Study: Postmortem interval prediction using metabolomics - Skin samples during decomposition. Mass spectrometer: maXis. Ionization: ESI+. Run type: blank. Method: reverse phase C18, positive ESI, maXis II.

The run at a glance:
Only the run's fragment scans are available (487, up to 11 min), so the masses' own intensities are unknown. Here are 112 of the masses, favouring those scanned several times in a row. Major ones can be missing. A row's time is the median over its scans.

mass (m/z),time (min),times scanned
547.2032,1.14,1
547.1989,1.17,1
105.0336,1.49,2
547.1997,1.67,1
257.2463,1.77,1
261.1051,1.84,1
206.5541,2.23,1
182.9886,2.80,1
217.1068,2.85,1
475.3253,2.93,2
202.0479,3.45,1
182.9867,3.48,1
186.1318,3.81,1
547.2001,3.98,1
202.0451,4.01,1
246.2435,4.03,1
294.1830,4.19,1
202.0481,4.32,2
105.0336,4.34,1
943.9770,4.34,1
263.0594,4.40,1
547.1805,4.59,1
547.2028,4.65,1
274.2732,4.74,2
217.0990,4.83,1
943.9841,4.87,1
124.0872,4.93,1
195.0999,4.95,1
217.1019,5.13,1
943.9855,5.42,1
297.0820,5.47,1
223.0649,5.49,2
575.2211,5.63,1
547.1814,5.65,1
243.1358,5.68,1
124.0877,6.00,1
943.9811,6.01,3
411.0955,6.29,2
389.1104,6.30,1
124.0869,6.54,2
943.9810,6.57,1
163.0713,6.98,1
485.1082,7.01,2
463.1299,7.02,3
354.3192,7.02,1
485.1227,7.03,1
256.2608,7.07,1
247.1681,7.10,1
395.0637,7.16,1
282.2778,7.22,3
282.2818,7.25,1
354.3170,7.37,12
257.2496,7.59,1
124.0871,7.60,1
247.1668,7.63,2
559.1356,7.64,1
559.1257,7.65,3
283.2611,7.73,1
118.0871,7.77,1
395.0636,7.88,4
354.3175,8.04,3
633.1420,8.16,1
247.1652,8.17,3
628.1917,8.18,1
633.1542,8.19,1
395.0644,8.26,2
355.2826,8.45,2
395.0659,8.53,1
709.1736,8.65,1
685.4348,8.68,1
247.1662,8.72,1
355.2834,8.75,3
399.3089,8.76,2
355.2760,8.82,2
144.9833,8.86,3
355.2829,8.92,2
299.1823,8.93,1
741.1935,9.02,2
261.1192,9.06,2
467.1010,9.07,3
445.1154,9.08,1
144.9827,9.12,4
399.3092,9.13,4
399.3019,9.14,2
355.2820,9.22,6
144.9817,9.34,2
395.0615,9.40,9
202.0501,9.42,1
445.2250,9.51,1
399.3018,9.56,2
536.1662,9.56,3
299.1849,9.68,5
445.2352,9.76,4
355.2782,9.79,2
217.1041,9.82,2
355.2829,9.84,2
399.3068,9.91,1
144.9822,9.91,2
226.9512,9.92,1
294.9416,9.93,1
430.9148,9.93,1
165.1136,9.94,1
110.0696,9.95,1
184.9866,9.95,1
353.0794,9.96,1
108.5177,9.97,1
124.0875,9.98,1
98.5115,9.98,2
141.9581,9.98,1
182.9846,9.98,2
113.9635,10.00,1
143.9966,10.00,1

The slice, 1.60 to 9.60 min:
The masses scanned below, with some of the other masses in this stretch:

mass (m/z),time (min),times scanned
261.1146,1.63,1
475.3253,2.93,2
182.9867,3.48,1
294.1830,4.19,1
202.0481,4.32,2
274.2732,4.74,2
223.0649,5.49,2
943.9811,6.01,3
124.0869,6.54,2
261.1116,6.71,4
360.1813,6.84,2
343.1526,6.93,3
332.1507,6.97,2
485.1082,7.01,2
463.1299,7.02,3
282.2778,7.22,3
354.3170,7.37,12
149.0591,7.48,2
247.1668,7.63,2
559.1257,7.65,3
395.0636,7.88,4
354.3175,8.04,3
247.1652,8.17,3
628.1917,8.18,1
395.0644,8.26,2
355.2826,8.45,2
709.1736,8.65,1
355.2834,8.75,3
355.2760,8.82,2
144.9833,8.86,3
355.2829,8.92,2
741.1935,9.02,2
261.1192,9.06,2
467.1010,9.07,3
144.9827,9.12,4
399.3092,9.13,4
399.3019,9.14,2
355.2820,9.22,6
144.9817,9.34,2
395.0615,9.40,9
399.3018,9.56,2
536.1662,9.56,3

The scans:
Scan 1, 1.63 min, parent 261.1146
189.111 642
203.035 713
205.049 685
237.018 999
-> Tentative composition C15H17O4+. This scan alone may not settle the call.

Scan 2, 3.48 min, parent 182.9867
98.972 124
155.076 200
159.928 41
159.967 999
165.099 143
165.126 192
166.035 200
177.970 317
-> Reads as inorganic or metal-containing ion. This scan alone may not settle the call.

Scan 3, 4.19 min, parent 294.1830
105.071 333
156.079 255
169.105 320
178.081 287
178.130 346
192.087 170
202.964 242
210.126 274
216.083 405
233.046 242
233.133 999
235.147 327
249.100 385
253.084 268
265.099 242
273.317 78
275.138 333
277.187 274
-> [M+H]+ of C20H23NO, probably Amitriptylinoxide, C[N+](C)([O-])CCC=C1c2ccccc2CCc2ccccc21.

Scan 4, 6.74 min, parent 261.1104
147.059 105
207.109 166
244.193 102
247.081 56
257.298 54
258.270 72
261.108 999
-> The ion is C13H18NaO4+. This ion alone may not settle the call.

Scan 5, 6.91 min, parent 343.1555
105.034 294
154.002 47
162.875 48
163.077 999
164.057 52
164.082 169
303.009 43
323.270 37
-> [M+H]+ of C20H22O5; best candidate, uncertain: Di(propylene glycol) dibenzoate, CC(COCC(C)OC(=O)c1ccccc1)OC(=O)c1ccccc1. Class: Benzene and substituted derivatives.
Structure candidates for C20H22O5 [M+H]+, most likely first: 0.61 Di(propylene glycol) dibenzoate, CC(COCC(C)OC(=O)c1ccccc1)OC(=O)c1ccccc1 | 0.11 2-(2-benzoyloxypropoxy)propyl benzoate, CC(COC(=O)c1ccccc1)OCC(C)OC(=O)c1ccccc1 | 0.10 3-(3-benzoyloxypropoxy)propyl benzoate, O=C(OCCCOCCCOC(=O)c1ccccc1)c1ccccc1 | 0.09 2-(1-benzoyloxypropan-2-yloxy)propyl benzoate, CC(COC(=O)c1ccccc1)OC(C)COC(=O)c1ccccc1 | 0.09 other
Annotated peaks: 163.077: C10H11O2+ | 105.034: C7H5O+

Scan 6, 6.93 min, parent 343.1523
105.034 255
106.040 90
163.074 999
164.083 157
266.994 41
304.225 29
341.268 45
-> [M+H]+ of C20H22O5; best candidate, uncertain: Di(propylene glycol) dibenzoate, CC(COCC(C)OC(=O)c1ccccc1)OC(=O)c1ccccc1. Class: Benzene and substituted derivatives.
Structure candidates for C20H22O5 [M+H]+, most likely first: 0.61 Di(propylene glycol) dibenzoate, CC(COCC(C)OC(=O)c1ccccc1)OC(=O)c1ccccc1 | 0.11 2-(2-benzoyloxypropoxy)propyl benzoate, CC(COC(=O)c1ccccc1)OCC(C)OC(=O)c1ccccc1 | 0.10 3-(3-benzoyloxypropoxy)propyl benzoate, O=C(OCCCOCCCOC(=O)c1ccccc1)c1ccccc1 | 0.09 2-(1-benzoyloxypropan-2-yloxy)propyl benzoate, CC(COC(=O)c1ccccc1)OC(C)COC(=O)c1ccccc1 | 0.09 other
Annotated peaks: 163.074: C10H11O2+ | 105.034: C7H5O+

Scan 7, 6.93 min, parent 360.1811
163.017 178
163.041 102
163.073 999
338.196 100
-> The ion is C20H26NO5+. This scan alone may not settle the call. Much of the strong signal is not assigned to this ion.

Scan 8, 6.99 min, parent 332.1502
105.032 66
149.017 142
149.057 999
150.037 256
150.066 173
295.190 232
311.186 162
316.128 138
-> The ion is C18H22NO5+. This scan alone may not settle the call. Much of the strong signal is not assigned to this ion.

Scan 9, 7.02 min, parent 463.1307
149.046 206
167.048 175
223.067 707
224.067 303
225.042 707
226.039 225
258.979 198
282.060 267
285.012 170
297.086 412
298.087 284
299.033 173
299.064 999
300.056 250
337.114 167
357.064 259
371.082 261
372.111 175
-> Formula: undetermined. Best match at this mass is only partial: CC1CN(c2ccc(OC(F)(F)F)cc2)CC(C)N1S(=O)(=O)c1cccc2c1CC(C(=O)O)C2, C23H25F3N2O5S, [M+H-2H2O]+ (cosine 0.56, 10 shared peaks).

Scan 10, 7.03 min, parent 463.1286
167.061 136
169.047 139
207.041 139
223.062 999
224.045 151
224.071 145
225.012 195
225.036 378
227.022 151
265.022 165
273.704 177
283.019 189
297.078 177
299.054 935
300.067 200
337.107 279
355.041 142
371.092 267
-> Ranked ion formulas (unconfirmed): C16H23N4O12+, score 0.11. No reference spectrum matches.

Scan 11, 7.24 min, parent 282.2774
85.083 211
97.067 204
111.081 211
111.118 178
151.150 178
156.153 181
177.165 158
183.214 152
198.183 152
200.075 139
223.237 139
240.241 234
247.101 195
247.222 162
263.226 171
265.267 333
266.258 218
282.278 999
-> Tentative composition C18H36NO+. This scan alone may not settle the call.

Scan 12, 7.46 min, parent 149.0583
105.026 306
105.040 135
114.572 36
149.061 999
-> Tentative composition C9H9O2+. May be an in-source fragment.

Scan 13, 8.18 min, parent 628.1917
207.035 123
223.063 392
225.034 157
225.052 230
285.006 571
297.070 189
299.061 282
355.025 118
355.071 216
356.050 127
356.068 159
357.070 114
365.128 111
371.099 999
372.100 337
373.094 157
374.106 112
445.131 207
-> Tentative composition C27H34NO16+. This ion alone may not settle the call.
Annotated peaks: 374.106: C15H20NO10+ | 371.099: C16H19O10+ | 365.128: C11H25O13+ | 356.068: C7H18NO15+ | 299.061: C9H15O11+

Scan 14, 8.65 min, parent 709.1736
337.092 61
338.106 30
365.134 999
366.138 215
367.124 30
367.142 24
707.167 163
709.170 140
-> Ranked ion formulas (unconfirmed): C35H33O16+, score 0.28. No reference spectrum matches.

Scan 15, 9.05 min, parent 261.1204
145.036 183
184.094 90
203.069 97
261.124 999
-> Tentative composition C12H18N2NaO3+.
Annotated peaks: 261.124: C12H18N2NaO3+ precursor | 203.069: C10H12NaO3+ | 184.094: C7H15NNaO3+ | 145.036: C6H6N2NaO+

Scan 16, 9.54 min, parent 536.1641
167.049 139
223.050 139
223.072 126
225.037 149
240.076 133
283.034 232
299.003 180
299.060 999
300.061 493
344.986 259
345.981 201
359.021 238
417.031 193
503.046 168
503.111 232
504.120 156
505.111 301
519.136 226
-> Reads as siloxane background ion. This scan alone may not settle the call.

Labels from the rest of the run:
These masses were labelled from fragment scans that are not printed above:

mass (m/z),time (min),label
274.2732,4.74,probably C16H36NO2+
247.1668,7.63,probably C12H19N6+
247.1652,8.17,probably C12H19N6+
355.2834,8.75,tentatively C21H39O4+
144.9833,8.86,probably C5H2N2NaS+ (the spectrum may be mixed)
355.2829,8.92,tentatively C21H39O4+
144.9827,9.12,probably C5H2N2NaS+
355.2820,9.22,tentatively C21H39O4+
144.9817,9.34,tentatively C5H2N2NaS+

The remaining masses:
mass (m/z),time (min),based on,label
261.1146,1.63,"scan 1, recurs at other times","tentatively C15H17O4+ (perhaps background, or a peak's tail)"
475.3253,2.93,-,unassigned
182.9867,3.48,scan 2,probably an inorganic or metal-containing ion
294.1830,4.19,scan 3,"likely Amitriptylinoxide, C20H23NO [M+H]+"
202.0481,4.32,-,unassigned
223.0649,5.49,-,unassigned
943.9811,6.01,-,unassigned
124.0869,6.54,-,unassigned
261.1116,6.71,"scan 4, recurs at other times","probably C13H18NaO4+ (perhaps background, or a peak's tail)"
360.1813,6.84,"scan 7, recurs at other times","probably C20H26NO5+ (the spectrum may be mixed) (perhaps background, or a peak's tail)"
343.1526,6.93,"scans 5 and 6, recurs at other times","tentatively Di(propylene glycol) dibenzoate, C20H22O5 [M+H]+, usually a lab contaminant (perhaps background, or a peak's tail)"
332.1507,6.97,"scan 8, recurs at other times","probably C18H22NO5+ (the spectrum may be mixed) (perhaps background, or a peak's tail)"
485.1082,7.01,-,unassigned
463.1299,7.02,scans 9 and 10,unassigned
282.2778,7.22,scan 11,tentatively C18H36NO+
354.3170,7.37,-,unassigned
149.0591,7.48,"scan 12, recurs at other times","tentatively C9H9O2+ (perhaps background, or a peak's tail)"
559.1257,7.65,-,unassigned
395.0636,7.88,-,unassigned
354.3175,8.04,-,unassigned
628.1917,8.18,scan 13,tentatively C27H34NO16+
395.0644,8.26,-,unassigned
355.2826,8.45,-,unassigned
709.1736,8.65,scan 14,unassigned
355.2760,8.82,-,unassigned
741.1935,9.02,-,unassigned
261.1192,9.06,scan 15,tentatively C12H18N2NaO3+
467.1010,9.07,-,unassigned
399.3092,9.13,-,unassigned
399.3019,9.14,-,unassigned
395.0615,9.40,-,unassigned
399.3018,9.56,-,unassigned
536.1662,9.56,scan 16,probably a siloxane background ion